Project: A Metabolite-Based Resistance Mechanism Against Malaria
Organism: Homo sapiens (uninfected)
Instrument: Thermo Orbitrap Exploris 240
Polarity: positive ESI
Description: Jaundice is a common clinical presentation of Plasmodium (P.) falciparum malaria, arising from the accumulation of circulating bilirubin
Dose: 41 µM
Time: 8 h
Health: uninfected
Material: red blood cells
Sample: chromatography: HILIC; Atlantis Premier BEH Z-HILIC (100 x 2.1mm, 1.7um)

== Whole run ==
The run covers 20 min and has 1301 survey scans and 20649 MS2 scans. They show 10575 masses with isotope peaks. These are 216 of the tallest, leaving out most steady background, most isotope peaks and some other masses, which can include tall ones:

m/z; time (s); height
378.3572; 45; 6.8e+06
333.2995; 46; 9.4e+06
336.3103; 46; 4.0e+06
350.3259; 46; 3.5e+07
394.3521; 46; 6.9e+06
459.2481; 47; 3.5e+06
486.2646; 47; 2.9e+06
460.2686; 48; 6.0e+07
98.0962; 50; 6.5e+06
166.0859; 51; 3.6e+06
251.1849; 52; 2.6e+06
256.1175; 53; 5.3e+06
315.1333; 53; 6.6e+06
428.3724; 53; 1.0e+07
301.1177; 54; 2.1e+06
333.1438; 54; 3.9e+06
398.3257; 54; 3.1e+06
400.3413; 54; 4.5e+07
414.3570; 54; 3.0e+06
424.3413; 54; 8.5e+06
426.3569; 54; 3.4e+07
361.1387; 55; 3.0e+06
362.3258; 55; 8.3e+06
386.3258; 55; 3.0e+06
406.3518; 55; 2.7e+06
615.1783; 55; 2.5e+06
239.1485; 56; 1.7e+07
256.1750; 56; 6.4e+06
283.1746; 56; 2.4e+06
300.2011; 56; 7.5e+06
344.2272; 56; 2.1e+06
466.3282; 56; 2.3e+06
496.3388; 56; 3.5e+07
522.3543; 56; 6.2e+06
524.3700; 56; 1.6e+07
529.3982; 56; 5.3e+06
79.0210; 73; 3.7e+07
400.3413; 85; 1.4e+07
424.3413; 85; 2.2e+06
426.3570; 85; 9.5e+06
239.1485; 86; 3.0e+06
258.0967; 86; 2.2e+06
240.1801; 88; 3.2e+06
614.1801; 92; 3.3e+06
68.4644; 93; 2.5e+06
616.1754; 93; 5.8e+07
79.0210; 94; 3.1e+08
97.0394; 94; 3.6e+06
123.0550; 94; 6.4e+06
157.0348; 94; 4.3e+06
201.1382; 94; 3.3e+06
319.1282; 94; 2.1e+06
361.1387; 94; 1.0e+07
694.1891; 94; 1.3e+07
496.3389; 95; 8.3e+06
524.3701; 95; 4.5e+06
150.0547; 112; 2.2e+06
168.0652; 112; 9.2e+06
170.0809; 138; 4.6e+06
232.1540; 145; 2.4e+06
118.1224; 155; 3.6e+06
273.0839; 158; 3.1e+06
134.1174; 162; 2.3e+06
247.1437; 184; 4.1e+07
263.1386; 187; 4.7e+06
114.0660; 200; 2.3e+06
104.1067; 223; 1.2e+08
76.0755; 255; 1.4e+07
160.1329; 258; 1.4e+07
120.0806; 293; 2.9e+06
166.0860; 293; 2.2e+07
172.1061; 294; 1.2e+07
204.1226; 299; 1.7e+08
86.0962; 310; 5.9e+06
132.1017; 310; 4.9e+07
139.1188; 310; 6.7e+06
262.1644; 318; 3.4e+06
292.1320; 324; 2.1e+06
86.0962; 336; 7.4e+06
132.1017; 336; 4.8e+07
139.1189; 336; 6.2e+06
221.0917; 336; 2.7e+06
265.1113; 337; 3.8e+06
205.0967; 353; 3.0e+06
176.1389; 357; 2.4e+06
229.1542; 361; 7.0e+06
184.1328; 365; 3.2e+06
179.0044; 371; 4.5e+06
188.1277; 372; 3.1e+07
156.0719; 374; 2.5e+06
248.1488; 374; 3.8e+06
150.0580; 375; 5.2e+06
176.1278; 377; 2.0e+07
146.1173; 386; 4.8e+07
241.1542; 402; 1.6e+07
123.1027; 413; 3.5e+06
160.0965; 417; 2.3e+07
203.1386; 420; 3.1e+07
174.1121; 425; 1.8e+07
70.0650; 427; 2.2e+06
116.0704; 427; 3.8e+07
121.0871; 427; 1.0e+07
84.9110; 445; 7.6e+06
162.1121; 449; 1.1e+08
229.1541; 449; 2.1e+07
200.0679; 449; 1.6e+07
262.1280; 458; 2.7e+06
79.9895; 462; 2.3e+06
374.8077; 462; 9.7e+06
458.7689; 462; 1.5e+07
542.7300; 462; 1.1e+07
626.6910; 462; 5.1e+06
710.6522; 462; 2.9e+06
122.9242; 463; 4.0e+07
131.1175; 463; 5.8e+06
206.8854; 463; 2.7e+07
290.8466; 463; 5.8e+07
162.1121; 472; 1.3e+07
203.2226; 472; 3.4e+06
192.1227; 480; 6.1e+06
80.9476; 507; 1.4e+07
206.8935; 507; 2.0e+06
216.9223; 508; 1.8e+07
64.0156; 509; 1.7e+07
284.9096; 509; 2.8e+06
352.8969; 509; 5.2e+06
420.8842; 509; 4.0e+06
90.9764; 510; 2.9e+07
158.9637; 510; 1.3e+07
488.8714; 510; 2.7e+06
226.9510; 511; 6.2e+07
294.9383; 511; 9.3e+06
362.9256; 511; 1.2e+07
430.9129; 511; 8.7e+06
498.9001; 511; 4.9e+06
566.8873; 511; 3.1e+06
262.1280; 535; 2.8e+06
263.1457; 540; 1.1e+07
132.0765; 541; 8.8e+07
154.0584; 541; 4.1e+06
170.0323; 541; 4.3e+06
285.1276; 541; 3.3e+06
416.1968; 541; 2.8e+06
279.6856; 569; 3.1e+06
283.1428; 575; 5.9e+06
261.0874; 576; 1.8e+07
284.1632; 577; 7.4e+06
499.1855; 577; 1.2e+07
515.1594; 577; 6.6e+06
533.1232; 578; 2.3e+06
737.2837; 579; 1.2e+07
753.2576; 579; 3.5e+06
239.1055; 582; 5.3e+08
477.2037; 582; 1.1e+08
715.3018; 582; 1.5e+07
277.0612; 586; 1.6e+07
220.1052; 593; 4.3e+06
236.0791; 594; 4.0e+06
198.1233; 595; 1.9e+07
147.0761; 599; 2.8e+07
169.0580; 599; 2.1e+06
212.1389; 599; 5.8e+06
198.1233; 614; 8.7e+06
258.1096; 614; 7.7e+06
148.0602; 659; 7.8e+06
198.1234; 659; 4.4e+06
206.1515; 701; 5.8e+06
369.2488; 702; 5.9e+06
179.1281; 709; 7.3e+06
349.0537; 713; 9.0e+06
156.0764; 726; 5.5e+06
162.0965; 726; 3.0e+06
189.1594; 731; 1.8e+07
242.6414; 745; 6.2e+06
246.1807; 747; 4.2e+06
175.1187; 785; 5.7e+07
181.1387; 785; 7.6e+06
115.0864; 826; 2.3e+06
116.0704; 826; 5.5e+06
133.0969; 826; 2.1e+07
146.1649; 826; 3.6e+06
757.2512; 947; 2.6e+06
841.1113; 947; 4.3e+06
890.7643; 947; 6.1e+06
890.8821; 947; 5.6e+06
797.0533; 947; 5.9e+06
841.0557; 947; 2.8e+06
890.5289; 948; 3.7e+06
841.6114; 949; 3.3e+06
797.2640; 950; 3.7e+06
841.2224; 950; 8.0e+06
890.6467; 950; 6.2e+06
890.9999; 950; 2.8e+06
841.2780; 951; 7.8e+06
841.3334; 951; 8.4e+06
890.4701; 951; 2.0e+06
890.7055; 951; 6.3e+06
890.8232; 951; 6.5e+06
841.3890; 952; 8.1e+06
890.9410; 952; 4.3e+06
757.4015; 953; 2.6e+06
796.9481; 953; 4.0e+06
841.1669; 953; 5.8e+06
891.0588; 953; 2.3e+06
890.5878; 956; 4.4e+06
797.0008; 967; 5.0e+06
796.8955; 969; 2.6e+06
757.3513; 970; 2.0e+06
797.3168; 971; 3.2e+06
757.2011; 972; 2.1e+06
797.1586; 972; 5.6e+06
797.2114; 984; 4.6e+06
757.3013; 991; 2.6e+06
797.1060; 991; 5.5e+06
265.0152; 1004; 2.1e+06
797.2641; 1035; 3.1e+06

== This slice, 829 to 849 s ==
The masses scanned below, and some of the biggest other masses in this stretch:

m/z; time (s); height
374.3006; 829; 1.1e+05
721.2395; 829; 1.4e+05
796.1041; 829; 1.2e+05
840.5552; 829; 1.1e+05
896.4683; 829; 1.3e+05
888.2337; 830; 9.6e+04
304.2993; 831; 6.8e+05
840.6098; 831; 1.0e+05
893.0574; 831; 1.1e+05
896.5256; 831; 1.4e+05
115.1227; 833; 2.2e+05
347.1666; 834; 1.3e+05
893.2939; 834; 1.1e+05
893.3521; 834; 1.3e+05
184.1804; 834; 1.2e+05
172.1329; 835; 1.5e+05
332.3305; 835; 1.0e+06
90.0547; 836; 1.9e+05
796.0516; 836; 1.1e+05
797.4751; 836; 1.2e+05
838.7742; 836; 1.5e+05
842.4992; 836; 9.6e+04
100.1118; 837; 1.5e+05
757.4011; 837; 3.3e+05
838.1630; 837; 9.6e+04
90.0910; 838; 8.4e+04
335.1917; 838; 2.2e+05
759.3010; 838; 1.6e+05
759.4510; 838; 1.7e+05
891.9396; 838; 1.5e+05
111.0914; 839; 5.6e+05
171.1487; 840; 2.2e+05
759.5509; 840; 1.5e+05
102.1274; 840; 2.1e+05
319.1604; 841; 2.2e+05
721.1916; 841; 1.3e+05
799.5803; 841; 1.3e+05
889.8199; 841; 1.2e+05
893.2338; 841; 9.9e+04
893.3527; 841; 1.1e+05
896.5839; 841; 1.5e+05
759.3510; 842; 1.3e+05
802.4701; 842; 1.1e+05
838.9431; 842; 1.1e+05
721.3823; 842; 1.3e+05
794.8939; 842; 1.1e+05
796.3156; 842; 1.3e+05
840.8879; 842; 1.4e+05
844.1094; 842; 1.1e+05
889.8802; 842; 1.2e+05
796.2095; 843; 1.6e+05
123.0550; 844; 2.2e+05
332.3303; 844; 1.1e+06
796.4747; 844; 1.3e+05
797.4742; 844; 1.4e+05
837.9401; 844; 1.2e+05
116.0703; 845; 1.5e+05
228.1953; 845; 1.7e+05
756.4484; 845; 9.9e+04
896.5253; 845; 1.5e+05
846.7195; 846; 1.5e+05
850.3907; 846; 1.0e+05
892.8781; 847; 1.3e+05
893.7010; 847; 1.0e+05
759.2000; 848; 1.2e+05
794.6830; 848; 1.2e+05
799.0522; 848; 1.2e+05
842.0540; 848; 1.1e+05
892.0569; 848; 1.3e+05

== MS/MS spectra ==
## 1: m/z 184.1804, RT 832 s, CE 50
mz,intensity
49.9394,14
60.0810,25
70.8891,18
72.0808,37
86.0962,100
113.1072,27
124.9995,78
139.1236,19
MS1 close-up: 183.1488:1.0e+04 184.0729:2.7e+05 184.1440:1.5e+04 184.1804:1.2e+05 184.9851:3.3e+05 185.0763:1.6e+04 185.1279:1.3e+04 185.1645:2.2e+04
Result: Ion formula C10H22N3+; adduct and structure open.
Peaks:
m/z 139.1236 C8H15N2+ (loss of C2H7N)
m/z 113.1072 C6H13N2+ (loss of C4H9N)
m/z 86.0962 C5H12N+ (loss of C5H10N2)
m/z 72.0808 C4H10N+
m/z 60.0810 C3H10N+

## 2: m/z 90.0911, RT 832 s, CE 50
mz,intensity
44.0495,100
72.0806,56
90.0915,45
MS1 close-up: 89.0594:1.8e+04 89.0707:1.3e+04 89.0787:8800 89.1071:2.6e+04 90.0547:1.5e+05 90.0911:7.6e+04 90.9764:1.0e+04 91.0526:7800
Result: Ion C4H12NO+, likely [M+H]+ of C4H11NO; structure open. Likely class: Organonitrogen compounds.
Structure candidates for C4H11NO [M+H]+, most likely first:
2-(ethylamino)ethanol, CCNCCO: 27%
Dimethylethanolamine, CN(C)CCO: 25%
3-(methylamino)propan-1-ol, CNCCCO: 5%
not listed: 43%
Peaks:
m/z 90.0915 C4H12NO+ precursor
m/z 72.0806 C4H10N+ (loss of H2O)
m/z 44.0495 C2H6N+ (loss of C2H6O)

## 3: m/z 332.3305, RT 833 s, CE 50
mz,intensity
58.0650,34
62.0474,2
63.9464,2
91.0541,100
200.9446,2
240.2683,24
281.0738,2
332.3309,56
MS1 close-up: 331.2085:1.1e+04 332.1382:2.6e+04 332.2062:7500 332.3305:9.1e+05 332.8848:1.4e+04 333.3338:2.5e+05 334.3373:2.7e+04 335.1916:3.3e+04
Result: Ion formula C23H42N+; adduct and structure open. Likely class: Benzene and substituted derivatives.
Peaks:
m/z 332.3309 C23H42N+ precursor
m/z 240.2683 C16H34N+ (loss of C7H8)
m/z 91.0541 C7H7+
m/z 58.0650 C3H8N+

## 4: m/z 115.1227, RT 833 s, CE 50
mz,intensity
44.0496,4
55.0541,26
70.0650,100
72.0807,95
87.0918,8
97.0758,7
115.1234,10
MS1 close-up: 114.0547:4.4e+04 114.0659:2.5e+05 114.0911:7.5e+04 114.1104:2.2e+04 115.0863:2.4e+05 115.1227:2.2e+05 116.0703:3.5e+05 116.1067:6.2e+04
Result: Ion C6H15N2+, likely [M+H]+ of C6H14N2; structure open.
Peaks:
m/z 115.1234 C6H15N2+ precursor
m/z 87.0918 C4H11N2+ (loss of C2H4)
m/z 72.0807 C4H10N+ (loss of C2H5N)
m/z 70.0650 C4H8N+ (loss of C2H7N)
m/z 55.0541 C4H7+ (loss of C2H8N2)

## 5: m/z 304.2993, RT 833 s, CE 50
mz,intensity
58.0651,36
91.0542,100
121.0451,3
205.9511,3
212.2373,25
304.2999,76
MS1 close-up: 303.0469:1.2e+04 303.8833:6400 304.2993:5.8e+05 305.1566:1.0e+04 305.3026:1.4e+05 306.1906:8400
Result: [M]+ of C21H38N: Benzododecinium, CCCCCCCCCCCC[N+](C)(C)Cc1ccccc1, or an isomer much like it.
Peaks:
m/z 304.2999 C21H38N+ precursor
m/z 212.2373 C14H30N+ (loss of C7H8)
m/z 91.0542 C7H7+
m/z 58.0651 C3H8N+

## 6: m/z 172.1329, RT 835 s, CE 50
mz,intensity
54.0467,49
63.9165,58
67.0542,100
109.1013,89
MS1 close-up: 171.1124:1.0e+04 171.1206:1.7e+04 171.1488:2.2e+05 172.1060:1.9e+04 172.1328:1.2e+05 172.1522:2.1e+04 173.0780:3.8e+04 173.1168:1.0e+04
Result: Ion formula C9H18NO2+; adduct and structure open.
Peaks:
m/z 109.1013 C8H13+ (loss of CH5NO2)
m/z 67.0542 C5H7+

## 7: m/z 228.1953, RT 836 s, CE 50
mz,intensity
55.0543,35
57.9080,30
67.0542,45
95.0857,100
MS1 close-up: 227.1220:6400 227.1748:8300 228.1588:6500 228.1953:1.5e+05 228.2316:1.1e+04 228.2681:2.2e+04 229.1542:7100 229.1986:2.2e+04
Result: Ion formula C13H26NO2+; adduct and structure open.
Peaks:
m/z 95.0857 C7H11+
m/z 67.0542 C5H7+
m/z 55.0543 C4H7+

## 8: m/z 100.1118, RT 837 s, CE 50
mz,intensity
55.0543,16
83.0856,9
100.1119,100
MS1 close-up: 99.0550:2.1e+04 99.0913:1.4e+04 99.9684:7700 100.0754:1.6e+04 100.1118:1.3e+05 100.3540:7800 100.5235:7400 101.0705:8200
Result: Ion formula C6H14N+; adduct and structure open.
Peaks:
m/z 100.1119 C6H14N+ precursor
m/z 83.0856 C6H11+ (loss of NH3)
m/z 55.0543 C4H7+ (loss of C2H7N)

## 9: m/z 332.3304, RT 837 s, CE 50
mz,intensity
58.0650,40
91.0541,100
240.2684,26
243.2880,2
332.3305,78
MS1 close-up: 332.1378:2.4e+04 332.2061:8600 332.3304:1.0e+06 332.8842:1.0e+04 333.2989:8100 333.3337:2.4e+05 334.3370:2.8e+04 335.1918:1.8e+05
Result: [M]+ of C23H42N: Benzyl-dimethyl-tetradecylammonium, CCCCCCCCCCCCCC[N+](C)(C)Cc1ccccc1, or an isomer much like it. Likely class: Benzene and substituted derivatives.
Peaks:
m/z 332.3305 C23H42N+ precursor
m/z 240.2684 C16H34N+ (loss of C7H8)
m/z 91.0541 C7H7+
m/z 58.0650 C3H8N+

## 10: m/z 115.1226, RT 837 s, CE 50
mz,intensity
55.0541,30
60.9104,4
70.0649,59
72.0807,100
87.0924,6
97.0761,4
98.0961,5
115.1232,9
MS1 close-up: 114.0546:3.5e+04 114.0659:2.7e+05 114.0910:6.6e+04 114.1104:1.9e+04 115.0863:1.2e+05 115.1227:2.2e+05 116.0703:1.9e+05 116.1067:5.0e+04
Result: Ion C6H15N2+, likely [M+H]+ of C6H14N2; structure open.
Peaks:
m/z 115.1232 C6H15N2+ precursor
m/z 98.0961 C6H12N+ (loss of NH3)
m/z 87.0924 C4H11N2+ (loss of C2H4)
m/z 72.0807 C4H10N+ (loss of C2H5N)
m/z 70.0649 C4H8N+ (loss of C2H7N)
m/z 55.0541 C4H7+ (loss of C2H8N2)

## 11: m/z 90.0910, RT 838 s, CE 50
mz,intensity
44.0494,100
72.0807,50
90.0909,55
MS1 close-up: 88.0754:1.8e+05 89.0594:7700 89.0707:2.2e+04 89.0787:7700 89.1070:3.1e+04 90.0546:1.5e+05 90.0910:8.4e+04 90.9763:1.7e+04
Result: Ion C4H12NO+, likely [M+H]+ of C4H11NO; structure open.
Structure candidates for C4H11NO [M+H]+, most likely first:
2-(ethylamino)ethanol, CCNCCO: 27%
Dimethylethanolamine, CN(C)CCO: 25%
3-(methylamino)propan-1-ol, CNCCCO: 5%
not listed: 43%
Peaks:
m/z 90.0909 C4H12NO+ precursor
m/z 72.0807 C4H10N+ (loss of H2O)
m/z 44.0494 C2H6N+ (loss of C2H6O)

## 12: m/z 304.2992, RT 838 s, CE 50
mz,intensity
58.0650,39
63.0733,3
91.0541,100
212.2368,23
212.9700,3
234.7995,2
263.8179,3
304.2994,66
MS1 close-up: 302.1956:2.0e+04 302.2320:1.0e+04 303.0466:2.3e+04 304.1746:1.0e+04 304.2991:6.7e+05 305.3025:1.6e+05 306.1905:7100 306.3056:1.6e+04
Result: [M]+ of C21H38N: Benzododecinium, CCCCCCCCCCCC[N+](C)(C)Cc1ccccc1, or an isomer much like it.
Peaks:
m/z 304.2994 C21H38N+ precursor
m/z 212.2368 C14H30N+ (loss of C7H8)
m/z 91.0541 C7H7+
m/z 58.0650 C3H8N+

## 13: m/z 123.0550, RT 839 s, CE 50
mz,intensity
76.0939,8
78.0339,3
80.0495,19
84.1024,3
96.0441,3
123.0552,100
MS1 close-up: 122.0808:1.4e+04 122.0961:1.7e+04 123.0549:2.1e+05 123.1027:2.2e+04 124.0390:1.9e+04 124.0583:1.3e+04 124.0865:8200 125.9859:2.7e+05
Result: Ion formula C6H7N2O+; adduct and structure open. May be an in-source fragment.
Peaks:
m/z 123.0552 C6H7N2O+ precursor
m/z 96.0441 C5H6NO+ (loss of HCN)
m/z 80.0495 C5H6N+ (loss of HNCO)
m/z 78.0339 C5H4N+ (loss of CH3NO)

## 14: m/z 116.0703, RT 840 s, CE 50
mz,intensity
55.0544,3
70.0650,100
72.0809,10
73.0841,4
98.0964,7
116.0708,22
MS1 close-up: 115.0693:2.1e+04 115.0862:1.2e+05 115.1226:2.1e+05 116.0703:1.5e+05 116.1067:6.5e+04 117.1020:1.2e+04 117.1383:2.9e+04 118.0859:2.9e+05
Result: C5H9NO2, seen as [M+H]+; assigned to Proline, O=C(O)C1CCCN1. Likely class: Carboxylic acids and derivatives.
Structure candidates for C5H9NO2 [M+H]+, most likely first:
Proline, O=C(O)C1CCCN1: 96%
not listed: 4%
Peaks:
m/z 116.0708 C5H10NO2+ precursor
m/z 72.0809 C4H10N+ (loss of CO2)
m/z 70.0650 C4H8N+ pyrrolinium (proline/pyrrolidine immonium)

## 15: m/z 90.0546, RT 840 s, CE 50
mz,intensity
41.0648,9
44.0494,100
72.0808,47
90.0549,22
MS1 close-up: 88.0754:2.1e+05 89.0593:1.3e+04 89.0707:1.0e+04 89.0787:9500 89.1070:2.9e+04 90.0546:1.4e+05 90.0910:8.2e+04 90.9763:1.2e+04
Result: Ion C3H8NO2+, likely [M+H]+ of C3H7NO2; structure open.
Structure candidates for C3H7NO2 [M+H]+, most likely first:
Alanine, CC(N)C(=O)O: 19%
Sarcosine, CNCC(=O)O: 6%
not listed: 75%
Peaks:
m/z 90.0549 C3H8NO2+ precursor
m/z 44.0494 C2H6N+ (loss of CH2O2)

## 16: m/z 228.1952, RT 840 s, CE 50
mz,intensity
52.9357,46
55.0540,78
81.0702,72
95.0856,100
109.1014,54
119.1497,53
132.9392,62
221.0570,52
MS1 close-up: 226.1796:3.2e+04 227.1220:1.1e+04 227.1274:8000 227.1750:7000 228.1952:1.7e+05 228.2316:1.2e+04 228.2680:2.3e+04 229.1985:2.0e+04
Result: Ion formula C13H26NO2+; adduct and structure open.
Peaks:
m/z 109.1014 C8H13+
m/z 95.0856 C7H11+
m/z 81.0702 C6H9+
m/z 55.0540 C4H7+

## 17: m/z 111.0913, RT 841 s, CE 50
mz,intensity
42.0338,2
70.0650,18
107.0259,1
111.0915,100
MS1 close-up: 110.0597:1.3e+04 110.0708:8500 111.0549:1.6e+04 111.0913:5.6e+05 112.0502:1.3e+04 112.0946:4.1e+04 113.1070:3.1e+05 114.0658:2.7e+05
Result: Ion formula C6H11N2+; adduct and structure open.
Peaks:
m/z 111.0915 C6H11N2+ precursor
m/z 70.0650 C4H8N+ (loss of C2H3N)
m/z 42.0338 C2H4N+ (loss of C4H7N)

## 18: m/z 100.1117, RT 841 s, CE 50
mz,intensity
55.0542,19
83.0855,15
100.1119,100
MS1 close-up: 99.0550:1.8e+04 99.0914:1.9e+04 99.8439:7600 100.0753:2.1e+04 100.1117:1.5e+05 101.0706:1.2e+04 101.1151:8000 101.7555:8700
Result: Ion formula C6H14N+; adduct and structure open.
Peaks:
m/z 100.1119 C6H14N+ precursor
m/z 83.0855 C6H11+ (loss of NH3)
m/z 55.0542 C4H7+ (loss of C2H7N)

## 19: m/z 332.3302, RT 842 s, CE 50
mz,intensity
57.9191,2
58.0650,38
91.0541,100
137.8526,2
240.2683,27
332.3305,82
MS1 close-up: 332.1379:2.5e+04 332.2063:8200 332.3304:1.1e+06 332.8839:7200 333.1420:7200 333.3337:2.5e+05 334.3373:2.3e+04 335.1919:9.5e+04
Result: [M]+ of C23H42N: Benzyl-dimethyl-tetradecylammonium, CCCCCCCCCCCCCC[N+](C)(C)Cc1ccccc1, or an isomer much like it.
Peaks:
m/z 332.3305 C23H42N+ precursor
m/z 240.2683 C16H34N+ (loss of C7H8)
m/z 91.0541 C7H7+
m/z 58.0650 C3H8N+

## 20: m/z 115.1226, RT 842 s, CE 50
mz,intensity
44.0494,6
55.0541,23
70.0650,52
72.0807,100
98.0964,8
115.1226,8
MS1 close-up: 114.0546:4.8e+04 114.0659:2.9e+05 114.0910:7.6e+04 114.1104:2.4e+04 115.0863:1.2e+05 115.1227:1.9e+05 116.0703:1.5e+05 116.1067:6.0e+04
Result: Ion C6H15N2+, likely [M+H]+ of C6H14N2; structure open.
Structure candidates for C6H14N2 [M+H]+, most likely first:
2,4,5-trimethylimidazolidine, CC1NC(C)C(C)N1: 5%
2-methyl-1,3-diazepane, CC1NCCCCN1: 4%
N'-ethenylbutane-1,4-diamine, C=CNCCCCN: 4%
2-(aziridin-1-yl)-2-methylpropan-1-amine, CC(C)(CN)N1CC1: 3%
not listed: 84%
Peaks:
m/z 115.1226 C6H15N2+ precursor
m/z 98.0964 C6H12N+ (loss of NH3)
m/z 72.0807 C4H10N+ (loss of C2H5N)
m/z 70.0650 C4H8N+ (loss of C2H7N)
m/z 55.0541 C4H7+ (loss of C2H8N2)
m/z 44.0494 C2H6N+ (loss of C4H9N)

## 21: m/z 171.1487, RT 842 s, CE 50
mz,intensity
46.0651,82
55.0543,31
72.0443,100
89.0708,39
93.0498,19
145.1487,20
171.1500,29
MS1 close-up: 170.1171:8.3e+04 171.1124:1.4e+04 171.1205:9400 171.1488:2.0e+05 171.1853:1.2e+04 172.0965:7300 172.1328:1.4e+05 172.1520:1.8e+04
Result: C9H18N2O, seen as [M+H]+; assigned to 3-Cyclohexyl-1,1-dimethylurea, CN(C)C(=O)NC1CCCCC1. Likely class: Organic carbonic acids and derivatives.
Structure candidates for C9H18N2O [M+H]+, most likely first:
3-Cyclohexyl-1,1-dimethylurea, CN(C)C(=O)NC1CCCCC1: 90%
not listed: 10%
Peaks:
m/z 171.1500 C9H19N2O+ precursor
m/z 89.0708 C3H9N2O+ (loss of C6H10)
m/z 72.0443 C3H6NO+ (loss of C6H13N)
m/z 55.0543 C4H7+
m/z 46.0651 C2H8N+

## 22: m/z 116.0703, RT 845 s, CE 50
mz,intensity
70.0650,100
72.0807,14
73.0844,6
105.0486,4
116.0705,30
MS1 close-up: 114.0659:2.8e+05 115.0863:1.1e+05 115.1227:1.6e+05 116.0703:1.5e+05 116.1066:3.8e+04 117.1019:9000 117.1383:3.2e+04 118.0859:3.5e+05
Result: C5H9NO2, seen as [M+H]+; assigned to Proline, O=C(O)C1CCCN1.
Structure candidates for C5H9NO2 [M+H]+, most likely first:
Proline, O=C(O)C1CCCN1: 96%
not listed: 4%
Peaks:
m/z 116.0705 C5H10NO2+ precursor
m/z 72.0807 C4H10N+ (loss of CO2)
m/z 70.0650 C4H8N+ pyrrolinium (proline/pyrrolidine immonium)

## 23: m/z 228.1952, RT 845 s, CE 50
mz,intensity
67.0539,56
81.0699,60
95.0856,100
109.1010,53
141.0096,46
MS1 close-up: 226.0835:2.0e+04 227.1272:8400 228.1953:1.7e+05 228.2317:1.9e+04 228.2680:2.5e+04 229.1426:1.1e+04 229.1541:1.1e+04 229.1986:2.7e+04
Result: Ion formula C13H26NO2+; adduct and structure open.
Peaks:
m/z 109.1010 C8H13+
m/z 95.0856 C7H11+
m/z 81.0699 C6H9+
m/z 67.0539 C5H7+

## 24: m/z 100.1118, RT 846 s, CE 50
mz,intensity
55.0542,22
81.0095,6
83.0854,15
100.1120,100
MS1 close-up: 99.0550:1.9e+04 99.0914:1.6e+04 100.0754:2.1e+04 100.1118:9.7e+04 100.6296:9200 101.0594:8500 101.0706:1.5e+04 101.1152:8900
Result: Ion formula C6H14N+; adduct and structure open.
Peaks:
m/z 100.1120 C6H14N+ precursor
m/z 83.0854 C6H11+ (loss of NH3)
m/z 55.0542 C4H7+ (loss of C2H7N)

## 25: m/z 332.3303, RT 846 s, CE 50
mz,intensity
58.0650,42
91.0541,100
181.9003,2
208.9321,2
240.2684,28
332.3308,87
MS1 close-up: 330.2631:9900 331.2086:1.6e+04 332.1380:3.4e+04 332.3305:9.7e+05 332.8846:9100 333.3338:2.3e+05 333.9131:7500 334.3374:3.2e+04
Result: Ion formula C23H42N+; adduct and structure open.
Peaks:
m/z 332.3308 C23H42N+ precursor
m/z 240.2684 C16H34N+ (loss of C7H8)
m/z 91.0541 C7H7+
m/z 58.0650 C3H8N+

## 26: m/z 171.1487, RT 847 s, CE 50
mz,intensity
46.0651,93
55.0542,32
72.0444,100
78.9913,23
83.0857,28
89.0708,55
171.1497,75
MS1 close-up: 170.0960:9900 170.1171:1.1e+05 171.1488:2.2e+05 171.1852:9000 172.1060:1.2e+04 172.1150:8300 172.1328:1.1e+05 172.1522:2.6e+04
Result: C9H18N2O, seen as [M+H]+; assigned to 3-Cyclohexyl-1,1-dimethylurea, CN(C)C(=O)NC1CCCCC1.
Structure candidates for C9H18N2O [M+H]+, most likely first:
3-Cyclohexyl-1,1-dimethylurea, CN(C)C(=O)NC1CCCCC1: 92%
not listed: 8%
Peaks:
m/z 171.1497 C9H19N2O+ precursor
m/z 89.0708 C3H9N2O+ (loss of C6H10)
m/z 83.0857 C6H11+ (piece *C1CCCCC1)
m/z 72.0444 C3H6NO+ (loss of C6H13N)
m/z 55.0542 C4H7+
m/z 46.0651 C2H8N+

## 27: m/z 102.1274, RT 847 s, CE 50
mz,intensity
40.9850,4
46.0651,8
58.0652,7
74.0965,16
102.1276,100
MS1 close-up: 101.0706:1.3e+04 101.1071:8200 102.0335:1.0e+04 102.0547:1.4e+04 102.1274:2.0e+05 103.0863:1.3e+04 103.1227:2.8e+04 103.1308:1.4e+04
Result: Ion formula C6H16N+; adduct and structure open. Likely class: Organonitrogen compounds. May be an in-source fragment.
Peaks:
m/z 102.1276 C6H16N+ precursor
m/z 74.0965 C4H12N+ (loss of C2H4)
m/z 58.0652 C3H8N+ (loss of C3H8)
m/z 46.0651 C2H8N+ (loss of C4H8)

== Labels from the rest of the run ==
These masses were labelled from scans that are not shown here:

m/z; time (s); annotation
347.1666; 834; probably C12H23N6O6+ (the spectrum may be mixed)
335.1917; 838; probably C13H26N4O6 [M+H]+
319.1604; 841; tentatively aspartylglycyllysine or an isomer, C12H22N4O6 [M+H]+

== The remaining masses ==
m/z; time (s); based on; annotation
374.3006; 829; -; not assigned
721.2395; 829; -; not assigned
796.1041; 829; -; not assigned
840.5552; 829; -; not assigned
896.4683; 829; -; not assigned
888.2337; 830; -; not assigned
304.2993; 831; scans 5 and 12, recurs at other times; Benzododecinium or an isomer, C21H38N [M]+, usually a lab contaminant (perhaps background, or a peak's tail)
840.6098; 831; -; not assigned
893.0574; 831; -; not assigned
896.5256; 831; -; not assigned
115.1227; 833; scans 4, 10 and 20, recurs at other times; probably C6H14N2 [M+H]+ (perhaps background, or a peak's tail)
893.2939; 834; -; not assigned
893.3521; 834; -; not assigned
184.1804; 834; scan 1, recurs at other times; C10H22N3+ (perhaps background, or a peak's tail)
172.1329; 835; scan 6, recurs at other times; C9H18NO2+ (perhaps background, or a peak's tail)
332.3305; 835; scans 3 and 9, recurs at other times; Benzyl-dimethyl-tetradecylammonium or an isomer, C23H42N [M]+, usually a lab contaminant (perhaps background, or a peak's tail)
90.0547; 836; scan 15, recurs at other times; probably C3H7NO2 [M+H]+ (perhaps background, or a peak's tail)
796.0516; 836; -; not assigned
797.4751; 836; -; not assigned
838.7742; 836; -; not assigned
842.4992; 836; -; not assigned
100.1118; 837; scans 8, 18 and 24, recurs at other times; C6H14N+ (perhaps background, or a peak's tail)
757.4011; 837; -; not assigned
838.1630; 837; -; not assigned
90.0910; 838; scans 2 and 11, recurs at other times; probably C4H11NO [M+H]+ (perhaps background, or a peak's tail)
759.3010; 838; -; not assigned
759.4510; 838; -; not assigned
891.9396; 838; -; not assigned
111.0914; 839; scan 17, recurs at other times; C6H11N2+ (perhaps background, or a peak's tail)
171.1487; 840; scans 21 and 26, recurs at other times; 3-Cyclohexyl-1,1-dimethylurea, C9H18N2O [M+H]+ (perhaps background, or a peak's tail)
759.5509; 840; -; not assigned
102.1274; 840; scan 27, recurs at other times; C6H16N+ (perhaps background, or a peak's tail)
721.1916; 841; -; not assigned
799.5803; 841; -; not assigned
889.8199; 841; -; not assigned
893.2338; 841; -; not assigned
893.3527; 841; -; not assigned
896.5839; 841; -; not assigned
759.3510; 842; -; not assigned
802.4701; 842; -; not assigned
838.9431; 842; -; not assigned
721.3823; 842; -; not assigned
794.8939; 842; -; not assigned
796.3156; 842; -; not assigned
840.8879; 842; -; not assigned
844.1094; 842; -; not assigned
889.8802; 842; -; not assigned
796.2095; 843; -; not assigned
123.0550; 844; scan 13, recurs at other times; C6H7N2O+ (perhaps background, or a peak's tail)
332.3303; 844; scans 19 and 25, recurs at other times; Benzyl-dimethyl-tetradecylammonium or an isomer, C23H42N [M]+, usually a lab contaminant (perhaps background, or a peak's tail)
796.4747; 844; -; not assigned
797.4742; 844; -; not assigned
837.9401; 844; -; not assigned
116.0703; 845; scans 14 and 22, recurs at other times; Proline, C5H9NO2 [M+H]+ (perhaps background, or a peak's tail)
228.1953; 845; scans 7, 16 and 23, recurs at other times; C13H26NO2+ (perhaps background, or a peak's tail)
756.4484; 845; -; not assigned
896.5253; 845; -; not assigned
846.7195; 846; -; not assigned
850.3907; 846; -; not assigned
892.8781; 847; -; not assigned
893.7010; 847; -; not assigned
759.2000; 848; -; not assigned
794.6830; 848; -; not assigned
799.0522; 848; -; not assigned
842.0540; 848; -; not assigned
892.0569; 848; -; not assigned